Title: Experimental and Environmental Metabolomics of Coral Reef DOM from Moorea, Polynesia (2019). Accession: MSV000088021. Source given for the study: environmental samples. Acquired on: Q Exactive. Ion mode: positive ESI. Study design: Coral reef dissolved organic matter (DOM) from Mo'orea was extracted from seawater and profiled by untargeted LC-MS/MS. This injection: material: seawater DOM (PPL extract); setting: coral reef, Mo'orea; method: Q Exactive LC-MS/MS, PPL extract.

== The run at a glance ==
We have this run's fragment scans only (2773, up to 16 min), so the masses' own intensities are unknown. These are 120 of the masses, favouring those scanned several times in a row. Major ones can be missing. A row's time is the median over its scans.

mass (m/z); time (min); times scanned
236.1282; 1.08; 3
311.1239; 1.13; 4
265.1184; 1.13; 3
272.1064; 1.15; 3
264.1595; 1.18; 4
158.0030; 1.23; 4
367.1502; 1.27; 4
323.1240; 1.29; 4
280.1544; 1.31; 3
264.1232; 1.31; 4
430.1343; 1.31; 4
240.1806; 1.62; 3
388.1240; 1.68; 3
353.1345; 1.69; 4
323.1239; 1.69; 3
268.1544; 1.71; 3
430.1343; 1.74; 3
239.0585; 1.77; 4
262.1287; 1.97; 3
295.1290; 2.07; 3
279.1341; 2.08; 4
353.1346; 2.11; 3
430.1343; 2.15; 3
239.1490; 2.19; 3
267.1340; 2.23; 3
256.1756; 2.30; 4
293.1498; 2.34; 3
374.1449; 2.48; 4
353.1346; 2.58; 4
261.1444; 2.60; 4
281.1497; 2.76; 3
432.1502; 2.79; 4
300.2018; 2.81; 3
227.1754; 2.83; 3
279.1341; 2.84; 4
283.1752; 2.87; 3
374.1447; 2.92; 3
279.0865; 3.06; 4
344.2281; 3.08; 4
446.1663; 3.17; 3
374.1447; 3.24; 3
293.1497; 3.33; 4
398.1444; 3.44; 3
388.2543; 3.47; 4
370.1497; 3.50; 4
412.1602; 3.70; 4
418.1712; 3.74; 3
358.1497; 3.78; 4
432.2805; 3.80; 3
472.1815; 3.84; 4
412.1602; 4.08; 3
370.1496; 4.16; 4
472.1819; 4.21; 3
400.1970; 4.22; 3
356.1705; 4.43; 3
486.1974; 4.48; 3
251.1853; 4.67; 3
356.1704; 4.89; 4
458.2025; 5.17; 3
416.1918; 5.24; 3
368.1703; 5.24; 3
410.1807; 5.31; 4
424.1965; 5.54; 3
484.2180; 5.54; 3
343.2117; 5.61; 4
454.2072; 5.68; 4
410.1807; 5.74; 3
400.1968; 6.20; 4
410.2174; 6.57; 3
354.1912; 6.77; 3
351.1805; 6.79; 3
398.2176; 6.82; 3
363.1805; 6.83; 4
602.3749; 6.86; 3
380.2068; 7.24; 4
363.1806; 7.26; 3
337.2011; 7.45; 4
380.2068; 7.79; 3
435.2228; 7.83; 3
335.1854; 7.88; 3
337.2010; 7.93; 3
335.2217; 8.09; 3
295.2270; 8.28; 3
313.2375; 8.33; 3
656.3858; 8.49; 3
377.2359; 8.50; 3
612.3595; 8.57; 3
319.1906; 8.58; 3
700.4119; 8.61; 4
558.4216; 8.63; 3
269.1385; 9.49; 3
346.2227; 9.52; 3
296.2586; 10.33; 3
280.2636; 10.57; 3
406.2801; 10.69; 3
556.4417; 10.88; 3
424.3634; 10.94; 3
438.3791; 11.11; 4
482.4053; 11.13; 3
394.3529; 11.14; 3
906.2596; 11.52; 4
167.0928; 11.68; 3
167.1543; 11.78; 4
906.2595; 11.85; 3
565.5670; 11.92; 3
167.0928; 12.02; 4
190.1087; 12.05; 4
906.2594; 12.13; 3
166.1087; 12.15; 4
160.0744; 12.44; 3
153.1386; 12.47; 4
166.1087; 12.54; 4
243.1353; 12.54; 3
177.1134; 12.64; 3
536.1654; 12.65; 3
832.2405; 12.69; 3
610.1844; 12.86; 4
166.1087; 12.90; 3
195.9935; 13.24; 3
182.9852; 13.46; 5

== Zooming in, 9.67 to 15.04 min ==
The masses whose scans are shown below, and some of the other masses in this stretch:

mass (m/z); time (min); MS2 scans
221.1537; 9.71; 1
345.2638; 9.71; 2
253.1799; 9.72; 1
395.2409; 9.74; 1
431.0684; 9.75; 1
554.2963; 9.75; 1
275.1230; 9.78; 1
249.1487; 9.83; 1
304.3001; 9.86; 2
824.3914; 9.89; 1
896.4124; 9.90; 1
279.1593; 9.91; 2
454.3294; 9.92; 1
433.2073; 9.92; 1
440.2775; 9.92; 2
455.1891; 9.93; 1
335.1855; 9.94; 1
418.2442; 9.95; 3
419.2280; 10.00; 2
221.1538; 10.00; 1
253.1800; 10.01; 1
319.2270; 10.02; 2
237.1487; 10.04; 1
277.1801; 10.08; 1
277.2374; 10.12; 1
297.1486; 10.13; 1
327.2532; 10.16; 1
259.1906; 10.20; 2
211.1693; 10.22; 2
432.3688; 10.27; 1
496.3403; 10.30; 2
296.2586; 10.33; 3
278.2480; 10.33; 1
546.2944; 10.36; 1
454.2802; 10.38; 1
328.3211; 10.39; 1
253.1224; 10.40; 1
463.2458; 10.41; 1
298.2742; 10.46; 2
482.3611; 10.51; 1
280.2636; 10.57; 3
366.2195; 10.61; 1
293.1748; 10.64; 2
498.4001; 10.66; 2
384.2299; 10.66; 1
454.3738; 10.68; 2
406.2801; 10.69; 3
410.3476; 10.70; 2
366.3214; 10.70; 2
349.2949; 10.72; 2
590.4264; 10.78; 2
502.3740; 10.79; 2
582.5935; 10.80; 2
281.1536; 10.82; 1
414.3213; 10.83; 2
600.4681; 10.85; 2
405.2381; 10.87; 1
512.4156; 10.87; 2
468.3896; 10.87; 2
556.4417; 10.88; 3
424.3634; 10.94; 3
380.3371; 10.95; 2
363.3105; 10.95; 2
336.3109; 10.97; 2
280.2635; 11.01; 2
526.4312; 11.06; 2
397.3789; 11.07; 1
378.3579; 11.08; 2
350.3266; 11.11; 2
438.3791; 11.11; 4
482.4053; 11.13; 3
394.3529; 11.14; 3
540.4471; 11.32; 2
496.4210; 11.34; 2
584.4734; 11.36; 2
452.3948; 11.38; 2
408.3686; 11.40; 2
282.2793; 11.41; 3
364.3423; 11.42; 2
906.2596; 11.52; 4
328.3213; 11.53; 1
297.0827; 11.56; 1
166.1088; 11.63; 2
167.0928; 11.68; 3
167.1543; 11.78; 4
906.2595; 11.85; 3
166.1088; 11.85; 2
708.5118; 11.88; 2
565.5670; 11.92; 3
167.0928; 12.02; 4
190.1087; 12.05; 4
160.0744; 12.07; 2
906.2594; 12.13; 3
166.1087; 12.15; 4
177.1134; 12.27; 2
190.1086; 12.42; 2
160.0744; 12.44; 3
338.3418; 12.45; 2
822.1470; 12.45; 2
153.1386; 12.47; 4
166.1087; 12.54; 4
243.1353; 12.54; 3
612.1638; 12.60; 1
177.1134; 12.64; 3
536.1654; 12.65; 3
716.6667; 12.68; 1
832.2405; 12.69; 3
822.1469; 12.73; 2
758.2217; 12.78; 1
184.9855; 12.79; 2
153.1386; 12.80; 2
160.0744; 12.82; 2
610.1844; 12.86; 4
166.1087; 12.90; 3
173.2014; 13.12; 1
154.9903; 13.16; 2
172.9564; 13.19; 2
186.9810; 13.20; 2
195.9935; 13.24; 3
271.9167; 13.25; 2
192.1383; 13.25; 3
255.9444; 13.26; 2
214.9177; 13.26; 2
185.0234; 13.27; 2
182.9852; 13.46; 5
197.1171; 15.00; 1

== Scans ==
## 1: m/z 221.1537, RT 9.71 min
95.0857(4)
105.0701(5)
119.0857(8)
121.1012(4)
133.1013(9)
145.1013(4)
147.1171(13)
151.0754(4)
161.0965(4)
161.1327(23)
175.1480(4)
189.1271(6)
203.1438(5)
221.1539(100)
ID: Ion formula C14H21O2+; adduct and structure open.
Peak assignments: 95.0857 C7H11+; 105.0701 C8H9+; 119.0857 C9H11+; 121.1012 C9H13+; 133.1013 C10H13+ (loss of C4H8O2); 145.1013 C11H13+ (loss of C3H8O2); 147.1171 C11H15+ (loss of C3H6O2); 151.0754 C9H11O2+ (loss of C5H10); 161.0965 C11H13O+ (loss of C3H8O); 161.1327 C12H17+ (loss of C2H4O2); 175.1480 C13H19+ (loss of CH2O2); 189.1271 C13H17O+ (loss of CH4O); 203.1438 C14H19O+ (loss of H2O); 221.1539 C14H21O2+ (precursor)

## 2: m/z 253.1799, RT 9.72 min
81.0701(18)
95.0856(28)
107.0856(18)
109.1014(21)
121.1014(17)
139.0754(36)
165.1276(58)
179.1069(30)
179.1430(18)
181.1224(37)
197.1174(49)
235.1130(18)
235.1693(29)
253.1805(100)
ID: Ion formula C15H25O3+; adduct and structure open.
Peak assignments: 81.0701 C6H9+; 95.0856 C7H11+; 107.0856 C8H11+; 109.1014 C8H13+; 121.1014 C9H13+; 139.0754 C8H11O2+; 165.1276 C11H17O+ (loss of C4H8O2); 179.1069 C11H15O2+ (loss of C4H10O); 179.1430 C12H19O+ (loss of C3H6O2); 181.1224 C11H17O2+ (loss of C4H8O); 197.1174 C11H17O3+ (loss of C4H8); 235.1693 C15H23O2+ (loss of H2O); 253.1805 C15H25O3+ (precursor)

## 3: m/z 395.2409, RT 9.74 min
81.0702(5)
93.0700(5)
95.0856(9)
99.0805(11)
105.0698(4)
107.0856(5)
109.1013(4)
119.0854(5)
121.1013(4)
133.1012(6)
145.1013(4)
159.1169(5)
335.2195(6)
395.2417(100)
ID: C20H36NaO6+; most likely C20H36O6 as [M+Na]+. No structure assigned.
Peak assignments: 81.0702 C6H9+; 93.0700 C7H9+; 95.0856 C7H11+; 99.0805 C6H11O+; 105.0698 C8H9+; 107.0856 C8H11+; 109.1013 C8H13+; 119.0854 C9H11+; 121.1013 C9H13+; 133.1012 C10H13+; 145.1013 C11H13+; 159.1169 C12H15+; 335.2195 C18H32NaO4+ (loss of C2H4O2); 395.2417 C20H36NaO6+ (precursor)

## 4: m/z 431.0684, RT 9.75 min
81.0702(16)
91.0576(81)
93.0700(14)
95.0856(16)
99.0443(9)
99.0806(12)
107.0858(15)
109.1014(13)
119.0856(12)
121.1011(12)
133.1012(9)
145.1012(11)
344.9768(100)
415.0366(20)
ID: Fragments with one fitting formula: 145.1012 C11H13+, 133.1012 C10H13+, 121.1011 C9H13+, 119.0856 C9H11+, 109.1014 C8H13+, 107.0858 C8H11+, 99.0806 C6H11O+, 99.0443 C5H7O2+, 95.0856 C7H11+, 93.0700 C7H9+, 81.0702 C6H9+.

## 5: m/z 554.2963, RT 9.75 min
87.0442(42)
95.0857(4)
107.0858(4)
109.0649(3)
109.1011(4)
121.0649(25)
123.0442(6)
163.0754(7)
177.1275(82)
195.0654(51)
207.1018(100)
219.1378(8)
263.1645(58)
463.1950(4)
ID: C28H44NO10+; most likely C28H40O10 as [M+NH4]+. No structure assigned.
Peak assignments: 87.0442 C4H7O2+; 107.0858 C8H11+; 121.0649 C8H9O+; 123.0442 C7H7O2+; 163.0754 C10H11O2+; 177.1275 C12H17O+; 195.0654 C10H11O4+; 207.1018 C12H15O3+; 219.1378 C14H19O2+; 263.1645 C16H23O3+

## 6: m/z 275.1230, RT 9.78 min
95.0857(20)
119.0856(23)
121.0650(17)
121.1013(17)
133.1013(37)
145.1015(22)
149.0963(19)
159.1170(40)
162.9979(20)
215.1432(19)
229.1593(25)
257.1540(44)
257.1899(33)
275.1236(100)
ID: Fragments with one fitting formula: 159.1170 C12H15+, 149.0963 C10H13O+, 145.1015 C11H13+, 133.1013 C10H13+, 121.1013 C9H13+, 121.0650 C8H9O+, 119.0856 C9H11+, 95.0857 C7H11+.

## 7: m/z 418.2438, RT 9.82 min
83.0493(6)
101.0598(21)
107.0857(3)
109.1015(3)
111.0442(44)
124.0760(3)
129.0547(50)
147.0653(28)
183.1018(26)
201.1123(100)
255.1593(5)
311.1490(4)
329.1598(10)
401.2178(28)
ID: Ion formula C20H36NO8+; adduct and structure open.
Peak assignments: 83.0493 C5H7O+; 101.0598 C5H9O2+; 111.0442 C6H7O2+; 129.0547 C6H9O3+; 147.0653 C6H11O4+; 183.1018 C10H15O3+; 201.1123 C10H17O4+; 255.1593 C14H23O4+; 329.1598 C16H25O7+ (loss of C4H11NO); 401.2178 C20H33O8+ (loss of NH3)

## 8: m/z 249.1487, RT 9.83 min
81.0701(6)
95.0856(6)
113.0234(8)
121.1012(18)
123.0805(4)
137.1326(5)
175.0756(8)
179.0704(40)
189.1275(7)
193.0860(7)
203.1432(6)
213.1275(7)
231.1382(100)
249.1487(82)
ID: C15H21O3+; most likely C15H20O3 as [M+H]+. No structure assigned.
Peak assignments: 81.0701 C6H9+; 95.0856 C7H11+; 113.0234 C5H5O3+; 121.1012 C9H13+; 123.0805 C8H11O+; 137.1326 C10H17+; 175.0756 C11H11O2+ (loss of C4H10O); 179.0704 C10H11O3+ (loss of C5H10); 189.1275 C13H17O+ (loss of C2H4O2); 193.0860 C11H13O3+ (loss of C4H8); 203.1432 C14H19O+ (loss of CH2O2); 213.1275 C15H17O+ (loss of 2 H2O); 231.1382 C15H19O2+ (loss of H2O); 249.1487 C15H21O3+ (precursor)

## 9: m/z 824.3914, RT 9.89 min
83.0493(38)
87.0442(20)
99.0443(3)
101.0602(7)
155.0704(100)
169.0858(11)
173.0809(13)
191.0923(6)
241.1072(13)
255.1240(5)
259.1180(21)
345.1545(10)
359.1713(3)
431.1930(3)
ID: C37H62NO19+; most likely C37H58O19 as [M+NH4]+. No structure assigned.
Peak assignments: 83.0493 C5H7O+; 87.0442 C4H7O2+; 101.0602 C5H9O2+; 155.0704 C8H11O3+; 169.0858 C9H13O3+; 173.0809 C8H13O4+; 191.0923 C8H15O5+; 241.1072 C12H17O5+; 259.1180 C12H19O6+; 345.1545 C16H25O8+
Structure candidates for C37H58O19 [M+NH4]+, most likely first: COC(=O)CC(C)OC(=O)CC(C)OC(=O)CC(C)OC(=O)CC(C)OC(=O)CC(C)OC(=O)CC(C)OC(=O)CC(C)OC(=O)CC(C)OC(=O)CC(C)O (in silico), p=0.11; not listed, p=0.89

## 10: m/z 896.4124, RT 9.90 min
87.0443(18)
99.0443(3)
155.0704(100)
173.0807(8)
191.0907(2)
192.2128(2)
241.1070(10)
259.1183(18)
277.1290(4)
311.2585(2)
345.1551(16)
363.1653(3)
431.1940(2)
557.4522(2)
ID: [M+NH4]+ of C40H62O21, probably CC(O)CC(=O)OC(C)CC(=O)OC(C)CC(=O)OC(C)CC(=O)OC(C)CC(=O)OC(C)CC(=O)OC(C)CC(=O)OC(C)CC(=O)OC(C)CC(=O)OC(C)CC(=O)O.
Peak assignments: 87.0443 C4H7O2+; 155.0704 C8H11O3+; 173.0807 C8H13O4+; 241.1070 C12H17O5+; 259.1183 C12H19O6+; 345.1551 C16H25O8+
Structure candidates for C40H62O21 [M+NH4]+, most likely first: CC(O)CC(=O)OC(C)CC(=O)OC(C)CC(=O)OC(C)CC(=O)OC(C)CC(=O)OC(C)CC(=O)OC(C)CC(=O)OC(C)CC(=O)OC(C)CC(=O)OC(C)CC(=O)O, p=0.71; not listed, p=0.29

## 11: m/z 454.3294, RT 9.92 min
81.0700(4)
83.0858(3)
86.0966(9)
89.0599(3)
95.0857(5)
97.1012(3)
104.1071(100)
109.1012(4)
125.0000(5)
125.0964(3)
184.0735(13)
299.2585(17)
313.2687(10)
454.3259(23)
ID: Probably LPC O-14:0, C22H48NO6P, as [M+H]+.
Peak assignments: 81.0700 C6H9+; 86.0966 C5H12N+; 95.0857 C7H11+; 104.1071 C5H14NO+; 109.1012 C8H13+; 125.0000 C2H6O4P+; 184.0735 C5H15NO4P+; 299.2585 C18H35O3+; 454.3259 C22H49NO6P+ (precursor)

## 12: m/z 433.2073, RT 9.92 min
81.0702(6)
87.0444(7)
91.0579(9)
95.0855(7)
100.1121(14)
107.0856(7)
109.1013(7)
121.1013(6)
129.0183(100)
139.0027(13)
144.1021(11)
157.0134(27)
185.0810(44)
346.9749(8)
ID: C20H33O10+; most likely C20H32O10 as [M+H]+. No structure assigned.
Peak assignments: 81.0702 C6H9+; 87.0444 C4H7O2+; 95.0855 C7H11+; 107.0856 C8H11+; 109.1013 C8H13+; 121.1013 C9H13+; 129.0183 C5H5O4+; 157.0134 C6H5O5+; 185.0810 C9H13O4+

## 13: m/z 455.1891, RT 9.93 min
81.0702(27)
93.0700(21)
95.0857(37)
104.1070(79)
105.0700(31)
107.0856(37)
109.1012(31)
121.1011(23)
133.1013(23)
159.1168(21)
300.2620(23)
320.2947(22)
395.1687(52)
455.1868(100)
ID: Elutes with scan 12, and the two masses fit one molecule, C20H32O10, as [M+H]+ there and [M+Na]+ here. The ion is then C20H32NaO10+.
Peak assignments: 81.0702 C6H9+; 93.0700 C7H9+; 95.0857 C7H11+; 105.0700 C8H9+; 107.0856 C8H11+; 109.1012 C8H13+; 121.1011 C9H13+; 133.1013 C10H13+; 159.1168 C12H15+; 395.1687 C18H28NaO8+ (loss of C2H4O2); 455.1868 C20H32NaO10+ (precursor)

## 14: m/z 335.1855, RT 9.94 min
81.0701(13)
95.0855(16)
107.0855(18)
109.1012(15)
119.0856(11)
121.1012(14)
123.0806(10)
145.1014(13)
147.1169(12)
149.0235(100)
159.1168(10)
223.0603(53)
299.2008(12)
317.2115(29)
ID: Tentative composition C19H27O5+.
Peak assignments: 81.0701 C6H9+; 95.0855 C7H11+; 107.0855 C8H11+; 109.1012 C8H13+; 119.0856 C9H11+; 121.1012 C9H13+; 123.0806 C8H11O+; 145.1014 C11H13+; 147.1169 C11H15+; 149.0235 C8H5O3+; 159.1168 C12H15+; 223.0603 C11H11O5+

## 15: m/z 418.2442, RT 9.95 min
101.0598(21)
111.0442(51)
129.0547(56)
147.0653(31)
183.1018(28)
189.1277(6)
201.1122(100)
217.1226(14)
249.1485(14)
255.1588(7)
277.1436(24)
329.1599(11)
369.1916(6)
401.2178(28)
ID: Ion formula C20H36NO8+; adduct and structure open.
Peak assignments: 101.0598 C5H9O2+; 111.0442 C6H7O2+; 129.0547 C6H9O3+; 147.0653 C6H11O4+; 183.1018 C10H15O3+; 189.1277 C13H17O+; 201.1122 C10H17O4+; 217.1226 C14H17O2+; 255.1588 C14H23O4+; 329.1599 C16H25O7+ (loss of C4H11NO); 369.1916 C19H29O7+; 401.2178 C20H33O8+ (loss of NH3)

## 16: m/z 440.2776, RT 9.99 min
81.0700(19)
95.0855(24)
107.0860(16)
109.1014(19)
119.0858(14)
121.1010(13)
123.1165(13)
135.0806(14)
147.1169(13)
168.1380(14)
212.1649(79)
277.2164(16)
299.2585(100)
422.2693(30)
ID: Lipid: LPE 15:0 (C20H42NO7P, [M+H]+).
Peak assignments: 81.0700 C6H9+; 95.0855 C7H11+; 107.0860 C8H11+; 109.1014 C8H13+; 119.0858 C9H11+; 121.1010 C9H13+; 123.1165 C9H15+; 135.0806 C9H11O+; 147.1169 C11H15+; 168.1380 C10H18NO+; 212.1649 C12H22NO2+; 277.2164 C18H29O2+; 299.2585 C18H35O3+

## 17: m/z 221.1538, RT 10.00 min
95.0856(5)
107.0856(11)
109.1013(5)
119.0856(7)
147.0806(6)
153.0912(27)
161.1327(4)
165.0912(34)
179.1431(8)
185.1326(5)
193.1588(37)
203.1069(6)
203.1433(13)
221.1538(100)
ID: Ion formula C14H21O2+; adduct and structure open.
Peak assignments: 95.0856 C7H11+; 107.0856 C8H11+; 109.1013 C8H13+; 119.0856 C9H11+; 147.0806 C10H11O+ (loss of C4H10O); 153.0912 C9H13O2+ (loss of C5H8); 161.1327 C12H17+ (loss of C2H4O2); 165.0912 C10H13O2+ (loss of C4H8); 179.1431 C12H19O+ (loss of C2H2O); 185.1326 C14H17+ (loss of 2 H2O); 193.1588 C13H21O+ (loss of CO); 203.1433 C14H19O+ (loss of H2O); 221.1538 C14H21O2+ (precursor)

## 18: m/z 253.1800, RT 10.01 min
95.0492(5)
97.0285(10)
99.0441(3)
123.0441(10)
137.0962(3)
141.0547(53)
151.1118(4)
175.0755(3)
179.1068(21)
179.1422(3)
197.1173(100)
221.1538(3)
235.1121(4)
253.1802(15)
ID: C15H25O3+; most likely C15H24O3 as [M+H]+. No structure assigned.
Peak assignments: 95.0492 C6H7O+; 97.0285 C5H5O2+; 123.0441 C7H7O2+; 141.0547 C7H9O3+; 151.1118 C10H15O+; 179.1068 C11H15O2+ (loss of C4H10O); 197.1173 C11H17O3+ (loss of C4H8); 253.1802 C15H25O3+ (precursor)
Structure candidates for C15H24O3 [M+H]+, most likely first: 5,7-ditert-butyl-8-oxabicyclo[3.2.1]octane-3,6-dione, CC(C)(C)C1C(=O)C2(C(C)(C)C)CC(=O)CC1O2, p=0.09; CC(C)(C)CC(=O)C=CC=CC(=O)OC(C)(C)C (in silico), p=0.04; not listed, p=0.87

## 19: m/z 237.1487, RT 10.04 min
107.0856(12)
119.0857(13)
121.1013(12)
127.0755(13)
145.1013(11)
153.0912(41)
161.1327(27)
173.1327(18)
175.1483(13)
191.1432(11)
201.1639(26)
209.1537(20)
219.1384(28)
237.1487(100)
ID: C14H21O3+; most likely C14H20O3 as [M+H]+. No structure assigned.
Peak assignments: 107.0856 C8H11+; 119.0857 C9H11+; 121.1013 C9H13+; 127.0755 C7H11O2+; 145.1013 C11H13+ (loss of C3H8O3); 153.0912 C9H13O2+ (loss of C5H8O); 161.1327 C12H17+ (loss of C2H4O3); 173.1327 C13H17+ (loss of CH2O2 + H2O); 175.1483 C13H19+ (loss of CH2O3); 191.1432 C13H19O+ (loss of CH2O2); 209.1537 C13H21O2+ (loss of CO); 219.1384 C14H19O2+ (loss of H2O); 237.1487 C14H21O3+ (precursor)

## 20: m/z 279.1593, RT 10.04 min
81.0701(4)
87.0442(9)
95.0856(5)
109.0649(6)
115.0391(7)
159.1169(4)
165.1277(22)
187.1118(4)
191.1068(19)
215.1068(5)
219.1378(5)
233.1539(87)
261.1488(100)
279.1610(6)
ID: C16H23O4+; most likely C16H22O4 as [M+H]+. No structure assigned. Likely class: Organooxygen compounds.
Peak assignments: 87.0442 C4H7O2+; 95.0856 C7H11+; 109.0649 C7H9O+; 115.0391 C5H7O3+; 165.1277 C11H17O+; 191.1068 C12H15O2+ (loss of C4H8O2); 215.1068 C14H15O2+; 219.1378 C14H19O2+ (loss of C2H4O2); 233.1539 C15H21O2+ (loss of CH2O2); 261.1488 C16H21O3+ (loss of H2O); 279.1610 C16H23O4+ (precursor)

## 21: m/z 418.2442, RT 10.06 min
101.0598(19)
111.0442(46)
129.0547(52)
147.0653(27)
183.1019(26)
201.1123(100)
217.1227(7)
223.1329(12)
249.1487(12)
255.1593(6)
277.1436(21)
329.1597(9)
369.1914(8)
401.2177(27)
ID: Ion formula C20H36NO8+; adduct and structure open.
Peak assignments: 101.0598 C5H9O2+; 111.0442 C6H7O2+; 129.0547 C6H9O3+; 147.0653 C6H11O4+; 183.1019 C10H15O3+; 201.1123 C10H17O4+; 217.1227 C14H17O2+; 223.1329 C13H19O3+; 255.1593 C14H23O4+; 329.1597 C16H25O7+ (loss of C4H11NO); 369.1914 C19H29O7+; 401.2177 C20H33O8+ (loss of NH3)

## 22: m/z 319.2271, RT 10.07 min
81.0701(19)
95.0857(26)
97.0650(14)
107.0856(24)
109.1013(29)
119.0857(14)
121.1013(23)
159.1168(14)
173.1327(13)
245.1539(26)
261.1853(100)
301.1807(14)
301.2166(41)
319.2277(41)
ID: Ion formula C20H31O3+; adduct and structure open.
Peak assignments: 81.0701 C6H9+; 95.0857 C7H11+; 97.0650 C6H9O+; 107.0856 C8H11+; 109.1013 C8H13+; 119.0857 C9H11+; 121.1013 C9H13+; 159.1168 C12H15+; 173.1327 C13H17+; 245.1539 C16H21O2+ (loss of C4H10O); 261.1853 C17H25O2+ (loss of C3H6O); 301.2166 C20H29O2+ (loss of H2O); 319.2277 C20H31O3+ (precursor)

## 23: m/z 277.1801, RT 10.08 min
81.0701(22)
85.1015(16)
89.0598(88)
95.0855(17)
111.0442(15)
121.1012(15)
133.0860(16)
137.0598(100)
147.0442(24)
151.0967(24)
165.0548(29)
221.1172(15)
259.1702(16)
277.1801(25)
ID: C17H25O3+; most likely C17H24O3 as [M+H]+. No structure assigned.
Peak assignments: 81.0701 C6H9+; 85.1015 C6H13+; 95.0855 C7H11+; 111.0442 C6H7O2+; 121.1012 C9H13+; 137.0598 C8H9O2+; 147.0442 C9H7O2+; 165.0548 C9H9O3+; 221.1172 C13H17O3+ (loss of C4H8); 259.1702 C17H23O2+ (loss of H2O); 277.1801 C17H25O3+ (precursor)
Structure candidates for C17H24O3 [M+H]+, most likely first: 3,5-Di-tert-butyl-4-hydroxycinnamic acid, (E)-, CC(C)(C)c1cc(C=CC(=O)O)cc(C(C)(C)C)c1O, p=0.16; not listed, p=0.84

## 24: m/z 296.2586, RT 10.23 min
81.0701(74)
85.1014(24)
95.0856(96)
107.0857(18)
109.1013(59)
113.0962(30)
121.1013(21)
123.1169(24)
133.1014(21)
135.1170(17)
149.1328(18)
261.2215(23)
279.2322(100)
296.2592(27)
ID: Ion formula C18H34NO2+; adduct and structure open.
Peak assignments: 81.0701 C6H9+; 85.1014 C6H13+; 95.0856 C7H11+; 107.0857 C8H11+; 109.1013 C8H13+; 113.0962 C7H13O+; 121.1013 C9H13+; 123.1169 C9H15+; 133.1014 C10H13+; 135.1170 C10H15+; 149.1328 C11H17+; 261.2215 C18H29O+ (loss of H2O + NH3); 279.2322 C18H31O2+ (loss of NH3); 296.2592 C18H34NO2+ (precursor)

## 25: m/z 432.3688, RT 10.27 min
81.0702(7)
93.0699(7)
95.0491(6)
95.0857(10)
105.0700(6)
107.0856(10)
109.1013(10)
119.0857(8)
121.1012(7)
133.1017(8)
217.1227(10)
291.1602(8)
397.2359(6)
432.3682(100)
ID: Tentative composition C24H50NO5+. Another ion of the same compound would help confirm this.
Peak assignments: 81.0702 C6H9+; 93.0699 C7H9+; 95.0491 C6H7O+; 95.0857 C7H11+; 105.0700 C8H9+; 107.0856 C8H11+; 109.1013 C8H13+; 119.0857 C9H11+; 121.1012 C9H13+; 133.1017 C10H13+; 432.3682 C24H50NO5+ (precursor)

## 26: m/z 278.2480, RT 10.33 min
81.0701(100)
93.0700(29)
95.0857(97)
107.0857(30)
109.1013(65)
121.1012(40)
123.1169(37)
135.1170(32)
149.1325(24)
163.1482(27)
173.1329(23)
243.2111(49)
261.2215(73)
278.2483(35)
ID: Probably FA 18:3 amide, C18H31NO, as [M+H]+.
Peak assignments: 81.0701 C6H9+; 93.0700 C7H9+; 95.0857 C7H11+; 107.0857 C8H11+; 109.1013 C8H13+; 121.1012 C9H13+; 123.1169 C9H15+; 135.1170 C10H15+; 149.1325 C11H17+; 163.1482 C12H19+; 243.2111 C18H27+ (loss of H2O + NH3); 261.2215 C18H29O+ (loss of NH3); 278.2483 C18H32NO+ (precursor)

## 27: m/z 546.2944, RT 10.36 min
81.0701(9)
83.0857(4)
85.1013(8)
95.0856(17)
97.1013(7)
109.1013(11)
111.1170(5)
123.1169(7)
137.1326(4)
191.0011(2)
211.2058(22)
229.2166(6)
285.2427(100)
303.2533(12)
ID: A weak lead: SQMG 14:0, C23H44O11S, [M+NH4]+.
Peak assignments: 81.0701 C6H9+; 83.0857 C6H11+; 85.1013 C6H13+; 95.0856 C7H11+; 97.1013 C7H13+; 109.1013 C8H13+; 111.1170 C8H15+; 123.1169 C9H15+; 137.1326 C10H17+; 211.2058 C14H27O+; 229.2166 C14H29O2+; 285.2427 C17H33O3+; 303.2533 C17H35O4+

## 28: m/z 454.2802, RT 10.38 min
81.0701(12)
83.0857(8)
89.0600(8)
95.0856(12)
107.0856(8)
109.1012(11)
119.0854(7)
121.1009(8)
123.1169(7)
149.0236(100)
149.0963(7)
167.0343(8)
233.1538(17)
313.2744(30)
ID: Tentative composition C24H40NO7+.
Peak assignments: 81.0701 C6H9+; 83.0857 C6H11+; 95.0856 C7H11+; 107.0856 C8H11+; 109.1012 C8H13+; 119.0854 C9H11+; 121.1009 C9H13+; 123.1169 C9H15+; 149.0236 C8H5O3+; 149.0963 C10H13O+; 167.0343 C8H7O4+; 233.1538 C15H21O2+; 313.2744 C19H37O3+

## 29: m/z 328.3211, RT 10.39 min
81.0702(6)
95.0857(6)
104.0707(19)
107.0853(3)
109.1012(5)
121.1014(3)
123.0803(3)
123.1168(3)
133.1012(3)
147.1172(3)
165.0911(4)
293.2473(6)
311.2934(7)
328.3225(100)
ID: Ion formula C20H42NO2+; adduct and structure open.
Peak assignments: 81.0702 C6H9+; 95.0857 C7H11+; 107.0853 C8H11+; 109.1012 C8H13+; 121.1014 C9H13+; 123.0803 C8H11O+; 123.1168 C9H15+; 133.1012 C10H13+; 147.1172 C11H15+; 328.3225 C20H42NO2+ (precursor)

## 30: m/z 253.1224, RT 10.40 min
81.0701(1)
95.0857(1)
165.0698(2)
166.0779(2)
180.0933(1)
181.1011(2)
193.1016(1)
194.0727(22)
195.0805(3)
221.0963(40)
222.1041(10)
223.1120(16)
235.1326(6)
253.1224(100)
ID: Ion formula C17H17O2+; adduct and structure open.
Peak assignments: 165.0698 C13H9+ (loss of C4H8O2); 181.1011 C14H13+ (loss of C3H4O2); 194.0727 C14H10O+•; 195.0805 C14H11O+ (loss of C3H6O); 221.0963 C16H13O+ (loss of CH4O); 222.1041 C16H14O+•; 223.1120 C16H15O+ (loss of CH2O); 253.1224 C17H17O2+ (precursor)

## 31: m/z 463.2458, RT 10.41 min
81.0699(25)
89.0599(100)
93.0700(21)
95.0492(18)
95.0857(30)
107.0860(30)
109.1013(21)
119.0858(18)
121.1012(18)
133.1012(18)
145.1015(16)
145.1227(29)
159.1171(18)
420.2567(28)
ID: C24H40KO6+; most likely C24H40O6 as [M+K]+. No structure assigned.
Peak assignments: 81.0699 C6H9+; 93.0700 C7H9+; 95.0492 C6H7O+; 95.0857 C7H11+; 107.0860 C8H11+; 109.1013 C8H13+; 119.0858 C9H11+; 121.1012 C9H13+; 133.1012 C10H13+; 145.1015 C11H13+; 145.1227 C8H17O2+; 159.1171 C12H15+

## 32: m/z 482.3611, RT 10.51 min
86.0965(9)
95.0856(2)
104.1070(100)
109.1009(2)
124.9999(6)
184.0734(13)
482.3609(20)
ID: Probably LPC O-16:0, C24H52NO6P, as [M+H]+.
Peak assignments: 86.0965 C5H12N+; 104.1070 C5H14NO+; 124.9999 C2H6O4P+; 184.0734 C5H15NO4P+; 482.3609 C24H53NO6P+ (precursor)

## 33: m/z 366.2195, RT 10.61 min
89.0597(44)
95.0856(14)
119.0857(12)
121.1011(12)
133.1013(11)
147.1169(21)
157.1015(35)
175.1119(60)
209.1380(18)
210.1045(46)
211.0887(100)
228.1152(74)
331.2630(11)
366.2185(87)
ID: Fragments with one fitting formula: 157.1015 C12H13+, 147.1169 C11H15+, 133.1013 C10H13+, 121.1011 C9H13+, 119.0857 C9H11+, 95.0856 C7H11+, 89.0597 C4H9O2+. Often a marker: 89.0597 (polyethylene glycol unit); isomers are possible. Candidate ion formulas, none certain: C21H33ClNO2+, score 0.20.

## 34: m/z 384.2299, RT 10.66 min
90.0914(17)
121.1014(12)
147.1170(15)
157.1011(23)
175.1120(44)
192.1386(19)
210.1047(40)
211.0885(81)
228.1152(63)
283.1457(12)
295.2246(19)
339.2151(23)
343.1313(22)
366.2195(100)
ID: Tentative composition C21H35ClNO3+.
Peak assignments: 90.0914 C4H12NO+; 121.1014 C9H13+; 147.1170 C11H15+; 157.1011 C12H13+; 175.1120 C12H15O+; 192.1386 C12H18NO+; 210.1047 C12H17ClN+; 211.0885 C12H16ClO+; 228.1152 C12H19ClNO+; 283.1457 C16H24ClO2+; 366.2195 C21H33ClNO2+ (loss of H2O)
Structure candidates for C21H34ClNO3 [M+H]+, most likely first: CC(C)(C)C=CCCC(=O)NCCC(=CCl)C1C(=O)C(C)(C)CCC1O (in silico), p=0.10; not listed, p=0.90

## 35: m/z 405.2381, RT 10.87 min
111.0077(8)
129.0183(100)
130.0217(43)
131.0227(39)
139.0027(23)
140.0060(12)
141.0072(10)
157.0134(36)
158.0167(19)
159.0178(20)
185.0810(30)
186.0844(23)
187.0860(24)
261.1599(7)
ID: Fragments with one fitting formula: 157.0134 C6H5O5+, 129.0183 C5H5O4+, 111.0077 C5H3O3+.

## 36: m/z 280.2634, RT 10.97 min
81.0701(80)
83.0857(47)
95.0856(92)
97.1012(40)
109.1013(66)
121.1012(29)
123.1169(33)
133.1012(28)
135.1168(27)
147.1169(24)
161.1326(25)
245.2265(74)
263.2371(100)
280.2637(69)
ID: A weak lead: FA 18:2 amide, C18H33NO, [M+H]+.
Peak assignments: 81.0701 C6H9+; 83.0857 C6H11+; 95.0856 C7H11+; 97.1012 C7H13+; 109.1013 C8H13+; 121.1012 C9H13+; 123.1169 C9H15+; 133.1012 C10H13+; 135.1168 C10H15+; 147.1169 C11H15+; 245.2265 C18H29+ (loss of H2O + NH3); 263.2371 C18H31O+ (loss of NH3); 280.2637 C18H34NO+ (precursor)

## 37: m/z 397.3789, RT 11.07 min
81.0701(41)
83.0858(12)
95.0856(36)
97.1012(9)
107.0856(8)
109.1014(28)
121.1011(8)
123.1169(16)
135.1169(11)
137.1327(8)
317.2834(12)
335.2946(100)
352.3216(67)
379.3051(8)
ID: Tentative composition C24H49N2O2+. Another ion of the same compound would help confirm this.
Peak assignments: 81.0701 C6H9+; 83.0858 C6H11+; 95.0856 C7H11+; 97.1012 C7H13+; 107.0856 C8H11+; 109.1014 C8H13+; 121.1011 C9H13+; 123.1169 C9H15+; 135.1169 C10H15+; 137.1327 C10H17+; 352.3216 C22H42NO2+ (loss of C2H7N)

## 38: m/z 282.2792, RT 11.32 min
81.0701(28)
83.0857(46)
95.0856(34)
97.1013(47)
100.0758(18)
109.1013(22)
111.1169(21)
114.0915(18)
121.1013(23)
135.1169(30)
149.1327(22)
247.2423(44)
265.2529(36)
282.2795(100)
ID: A weak lead: FA 18:1 amide, C18H35NO, [M+H]+.
Peak assignments: 81.0701 C6H9+; 83.0857 C6H11+; 95.0856 C7H11+; 97.1013 C7H13+; 100.0758 C5H10NO+; 109.1013 C8H13+; 111.1169 C8H15+; 114.0915 C6H12NO+; 121.1013 C9H13+; 135.1169 C10H15+; 149.1327 C11H17+; 247.2423 C18H31+ (loss of H2O + NH3); 265.2529 C18H33O+ (loss of NH3); 282.2795 C18H36NO+ (precursor)

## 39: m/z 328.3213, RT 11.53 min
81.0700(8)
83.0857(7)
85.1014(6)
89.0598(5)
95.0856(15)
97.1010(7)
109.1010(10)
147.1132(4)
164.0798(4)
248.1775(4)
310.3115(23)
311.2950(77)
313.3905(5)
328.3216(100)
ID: Likely NAE 18:0, CCCCCCCCCCCCCCCCCC(=O)NCCO or a close isomer (C20H41NO2, [M+H]+).
Peak assignments: 81.0700 C6H9+; 83.0857 C6H11+; 85.1014 C6H13+; 95.0856 C7H11+; 97.1010 C7H13+; 109.1010 C8H13+; 310.3115 C20H40NO+ (loss of H2O); 311.2950 C20H39O2+ (loss of NH3); 328.3216 C20H42NO2+ (precursor)

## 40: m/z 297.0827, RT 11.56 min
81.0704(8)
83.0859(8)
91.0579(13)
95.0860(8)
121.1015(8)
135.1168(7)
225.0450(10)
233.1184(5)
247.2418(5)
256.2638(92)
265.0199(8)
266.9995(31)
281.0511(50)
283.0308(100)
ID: Reads as metal adduct ion. A better scan would help confirm this.

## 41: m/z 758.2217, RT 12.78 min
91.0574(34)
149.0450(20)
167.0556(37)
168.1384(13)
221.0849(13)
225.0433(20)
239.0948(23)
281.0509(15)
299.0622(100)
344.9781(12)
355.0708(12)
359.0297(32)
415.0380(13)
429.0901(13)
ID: Fragments with one fitting formula: 168.1384 C10H18NO+, 149.0450 C5H9O5+.

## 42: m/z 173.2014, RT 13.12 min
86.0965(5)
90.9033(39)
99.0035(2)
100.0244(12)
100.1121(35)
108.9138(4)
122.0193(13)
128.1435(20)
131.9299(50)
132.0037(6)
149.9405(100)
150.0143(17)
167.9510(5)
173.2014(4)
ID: Tentative composition C10H25N2+. This spectrum alone may not be enough to confirm it. Some main peaks are unassigned, so the spectrum may be mixed.

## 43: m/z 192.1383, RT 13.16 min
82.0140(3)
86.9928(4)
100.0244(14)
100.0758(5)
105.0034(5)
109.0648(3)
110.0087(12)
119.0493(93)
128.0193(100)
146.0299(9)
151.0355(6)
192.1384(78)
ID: Ion formula C12H18NO+; adduct and structure open.

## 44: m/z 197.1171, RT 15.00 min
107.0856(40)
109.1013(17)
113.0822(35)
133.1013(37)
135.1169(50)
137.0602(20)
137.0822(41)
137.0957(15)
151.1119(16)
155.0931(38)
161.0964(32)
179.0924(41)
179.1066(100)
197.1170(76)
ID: [M+H]+ of C11H16O3, probably Loliolide, CC1(C)CC(O)CC2(C)OC(=O)C=C12.
Peak assignments: 107.0856 C8H11+ (loss of C3H6O3); 109.1013 C8H13+ (loss of C3H4O3); 133.1013 C10H13+ (loss of CH2O2 + H2O); 135.1169 C10H15+ (loss of CH2O3); 137.0602 C8H9O2+ (loss of C3H8O); 137.0957 C9H13O+ (loss of C2H4O2); 151.1119 C10H15O+ (loss of CH2O2); 161.0964 C11H13O+ (loss of 2 H2O); 179.1066 C11H15O2+ (loss of H2O); 197.1170 C11H17O3+ (precursor)
Structure candidates for C11H16O3 [M+H]+, most likely first: Loliolide, CC1(C)CC(O)CC2(C)OC(=O)C=C12, p=0.85; not listed, p=0.15

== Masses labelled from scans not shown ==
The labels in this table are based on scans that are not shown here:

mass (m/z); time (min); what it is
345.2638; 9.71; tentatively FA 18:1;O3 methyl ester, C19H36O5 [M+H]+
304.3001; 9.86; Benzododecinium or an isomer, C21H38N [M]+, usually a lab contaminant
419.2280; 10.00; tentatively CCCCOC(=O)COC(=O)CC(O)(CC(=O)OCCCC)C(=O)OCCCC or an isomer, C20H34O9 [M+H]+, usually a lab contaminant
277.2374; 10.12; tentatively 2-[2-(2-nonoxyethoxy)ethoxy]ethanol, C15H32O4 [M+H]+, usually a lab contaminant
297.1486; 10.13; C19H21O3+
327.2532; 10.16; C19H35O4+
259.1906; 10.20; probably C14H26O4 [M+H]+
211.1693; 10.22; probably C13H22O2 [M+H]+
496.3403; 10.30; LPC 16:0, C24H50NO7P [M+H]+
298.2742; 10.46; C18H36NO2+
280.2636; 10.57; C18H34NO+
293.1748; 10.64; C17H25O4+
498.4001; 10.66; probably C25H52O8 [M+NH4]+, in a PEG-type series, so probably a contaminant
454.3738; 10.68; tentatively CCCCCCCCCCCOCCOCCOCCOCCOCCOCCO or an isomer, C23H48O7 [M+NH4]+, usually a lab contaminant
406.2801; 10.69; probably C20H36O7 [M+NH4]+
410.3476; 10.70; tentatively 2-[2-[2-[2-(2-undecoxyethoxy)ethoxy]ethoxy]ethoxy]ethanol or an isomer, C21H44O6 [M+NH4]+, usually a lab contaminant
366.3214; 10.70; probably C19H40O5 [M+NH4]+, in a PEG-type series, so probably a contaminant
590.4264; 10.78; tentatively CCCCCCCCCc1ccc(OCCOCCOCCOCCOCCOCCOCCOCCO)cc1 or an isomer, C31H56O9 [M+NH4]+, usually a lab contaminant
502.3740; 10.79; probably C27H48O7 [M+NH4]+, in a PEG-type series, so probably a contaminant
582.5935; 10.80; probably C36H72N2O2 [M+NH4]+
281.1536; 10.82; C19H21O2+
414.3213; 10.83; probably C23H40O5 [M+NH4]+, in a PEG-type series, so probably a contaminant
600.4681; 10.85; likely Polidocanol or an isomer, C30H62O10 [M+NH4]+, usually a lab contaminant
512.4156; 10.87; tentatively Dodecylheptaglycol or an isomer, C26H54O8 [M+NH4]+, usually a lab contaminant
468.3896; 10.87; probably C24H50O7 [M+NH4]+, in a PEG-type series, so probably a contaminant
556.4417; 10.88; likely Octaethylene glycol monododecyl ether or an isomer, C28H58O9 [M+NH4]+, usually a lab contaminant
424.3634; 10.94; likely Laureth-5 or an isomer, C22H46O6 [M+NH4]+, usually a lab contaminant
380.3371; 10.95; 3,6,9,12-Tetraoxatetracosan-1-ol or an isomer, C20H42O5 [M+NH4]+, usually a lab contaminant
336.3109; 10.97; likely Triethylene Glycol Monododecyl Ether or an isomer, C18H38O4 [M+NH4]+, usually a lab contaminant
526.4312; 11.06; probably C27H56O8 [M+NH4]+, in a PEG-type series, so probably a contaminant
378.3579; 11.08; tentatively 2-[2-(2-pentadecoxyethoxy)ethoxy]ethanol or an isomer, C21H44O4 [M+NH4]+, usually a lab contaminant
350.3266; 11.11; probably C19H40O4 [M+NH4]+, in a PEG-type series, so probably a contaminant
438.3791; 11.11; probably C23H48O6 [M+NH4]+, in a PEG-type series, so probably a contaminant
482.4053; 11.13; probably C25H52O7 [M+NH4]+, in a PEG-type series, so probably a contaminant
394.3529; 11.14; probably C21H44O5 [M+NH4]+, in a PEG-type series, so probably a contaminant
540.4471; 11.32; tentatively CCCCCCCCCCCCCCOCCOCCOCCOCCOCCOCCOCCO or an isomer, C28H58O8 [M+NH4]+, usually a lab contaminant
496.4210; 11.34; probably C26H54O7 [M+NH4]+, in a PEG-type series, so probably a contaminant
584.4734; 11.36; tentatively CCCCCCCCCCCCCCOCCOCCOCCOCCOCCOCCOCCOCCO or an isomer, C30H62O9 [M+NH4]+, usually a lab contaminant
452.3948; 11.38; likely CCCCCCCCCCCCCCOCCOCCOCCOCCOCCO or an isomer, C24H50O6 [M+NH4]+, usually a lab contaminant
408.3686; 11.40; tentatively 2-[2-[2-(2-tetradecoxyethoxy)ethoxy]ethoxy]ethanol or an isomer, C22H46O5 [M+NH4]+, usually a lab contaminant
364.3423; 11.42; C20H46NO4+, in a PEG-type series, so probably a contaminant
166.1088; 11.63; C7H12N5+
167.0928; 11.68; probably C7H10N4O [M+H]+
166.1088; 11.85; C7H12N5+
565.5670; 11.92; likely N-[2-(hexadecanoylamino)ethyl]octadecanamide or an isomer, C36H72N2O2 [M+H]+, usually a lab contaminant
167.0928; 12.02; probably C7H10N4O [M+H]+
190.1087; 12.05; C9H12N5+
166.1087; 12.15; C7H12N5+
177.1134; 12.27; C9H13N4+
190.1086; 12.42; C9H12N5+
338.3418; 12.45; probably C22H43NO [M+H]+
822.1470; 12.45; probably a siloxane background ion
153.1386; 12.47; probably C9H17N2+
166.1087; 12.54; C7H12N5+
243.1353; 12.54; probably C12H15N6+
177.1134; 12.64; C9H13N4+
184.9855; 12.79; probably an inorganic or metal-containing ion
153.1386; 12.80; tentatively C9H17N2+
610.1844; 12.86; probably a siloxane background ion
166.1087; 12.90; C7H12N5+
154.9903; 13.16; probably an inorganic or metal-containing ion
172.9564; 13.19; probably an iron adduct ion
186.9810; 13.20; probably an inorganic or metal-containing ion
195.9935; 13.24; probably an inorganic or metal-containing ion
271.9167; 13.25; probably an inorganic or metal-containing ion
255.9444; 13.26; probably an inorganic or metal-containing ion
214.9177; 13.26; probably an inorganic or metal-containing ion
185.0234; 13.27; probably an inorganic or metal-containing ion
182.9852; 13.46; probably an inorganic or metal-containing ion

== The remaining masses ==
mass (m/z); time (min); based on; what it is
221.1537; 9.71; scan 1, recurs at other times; C14H21O2+ (perhaps background, or a peak's tail)
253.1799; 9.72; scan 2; C15H25O3+
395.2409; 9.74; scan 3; probably C20H36O6 [M+Na]+
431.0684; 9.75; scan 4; no label
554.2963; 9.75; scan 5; probably C28H40O10 [M+NH4]+
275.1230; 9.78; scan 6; no label
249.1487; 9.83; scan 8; probably C15H20O3 [M+H]+
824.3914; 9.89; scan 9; probably C37H58O19 [M+NH4]+
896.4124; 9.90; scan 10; likely CC(O)CC(=O)OC(C)CC(=O)OC(C)CC(=O)OC(C)CC(=O)OC(C)CC(=O)OC(C)CC(=O)OC(C)CC(=O)OC(C)CC(=O)OC(C)CC(=O)OC(C)CC(=O)O, C40H62O21 [M+NH4]+
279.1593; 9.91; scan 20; probably C16H22O4 [M+H]+
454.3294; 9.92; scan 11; likely LPC O-14:0, C22H48NO6P [M+H]+
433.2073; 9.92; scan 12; probably C20H32O10 [M+H]+
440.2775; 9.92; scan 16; LPE 15:0, C20H42NO7P [M+H]+
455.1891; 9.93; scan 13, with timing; probably [M+Na]+ of the molecule that gives 433.2073 (C20H32O10)
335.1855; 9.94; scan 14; tentatively C19H27O5+
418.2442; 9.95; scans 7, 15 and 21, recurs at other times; C20H36NO8+ (perhaps background, or a peak's tail)
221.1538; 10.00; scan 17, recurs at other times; C14H21O2+ (perhaps background, or a peak's tail)
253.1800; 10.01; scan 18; probably C15H24O3 [M+H]+
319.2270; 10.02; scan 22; C20H31O3+
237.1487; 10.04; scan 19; probably C14H20O3 [M+H]+
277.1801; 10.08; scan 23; probably C17H24O3 [M+H]+
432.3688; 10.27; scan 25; tentatively C24H50NO5+
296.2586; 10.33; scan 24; C18H34NO2+
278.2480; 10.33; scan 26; likely FA 18:3 amide, C18H31NO [M+H]+
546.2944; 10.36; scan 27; tentatively SQMG 14:0, C23H44O11S [M+NH4]+
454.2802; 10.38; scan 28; tentatively C24H40NO7+
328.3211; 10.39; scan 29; C20H42NO2+
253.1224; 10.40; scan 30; C17H17O2+
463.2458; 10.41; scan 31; probably C24H40O6 [M+K]+
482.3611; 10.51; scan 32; likely LPC O-16:0, C24H52NO6P [M+H]+
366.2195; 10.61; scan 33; no label
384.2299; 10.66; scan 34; tentatively C21H35ClNO3+
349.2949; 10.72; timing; probably [M+H]+ of the molecule that gives 366.3214 (C19H40O5), in a PEG-type series, so probably a contaminant
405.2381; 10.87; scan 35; no label
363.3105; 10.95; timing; probably [M+H]+ of the molecule that gives 380.3371 (3,6,9,12-Tetraoxatetracosan-1-ol or an isomer), usually a lab contaminant
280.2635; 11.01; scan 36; tentatively FA 18:2 amide, C18H33NO [M+H]+
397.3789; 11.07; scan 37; tentatively C24H49N2O2+
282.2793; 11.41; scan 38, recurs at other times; tentatively FA 18:1 amide, C18H35NO [M+H]+, usually a lab contaminant (perhaps background, or a peak's tail)
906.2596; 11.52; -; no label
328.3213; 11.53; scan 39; likely NAE 18:0 or an isomer, C20H41NO2 [M+H]+
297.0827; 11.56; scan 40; probably a metal adduct ion
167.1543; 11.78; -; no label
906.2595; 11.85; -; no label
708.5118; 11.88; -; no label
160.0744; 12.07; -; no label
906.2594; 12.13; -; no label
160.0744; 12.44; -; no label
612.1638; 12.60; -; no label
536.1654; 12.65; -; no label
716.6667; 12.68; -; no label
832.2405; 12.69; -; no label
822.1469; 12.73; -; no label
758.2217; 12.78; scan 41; no label
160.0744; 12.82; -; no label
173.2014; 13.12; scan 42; tentatively C10H25N2+ (the spectrum may be mixed)
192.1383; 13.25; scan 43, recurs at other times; probably C12H18NO+ (perhaps background, or a peak's tail)
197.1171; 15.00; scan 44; likely Loliolide, C11H16O3 [M+H]+

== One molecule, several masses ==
- At 9.92 min, 2 masses probably come from one molecule, C20H32O10: 433.2073 [M+H]+ and 455.1891 [M+Na]+.
- At 10.70 min, 2 masses probably come from one molecule, C19H40O5, in a PEG-type series, so probably a contaminant: 366.3214 [M+NH4]+ and 349.2949 [M+H]+.
- At 10.95 min, 2 masses probably come from one molecule, 3,6,9,12-Tetraoxatetracosan-1-ol or an isomer (C20H42O5), usually a lab contaminant: 380.3371 [M+NH4]+ and 363.3105 [M+H]+.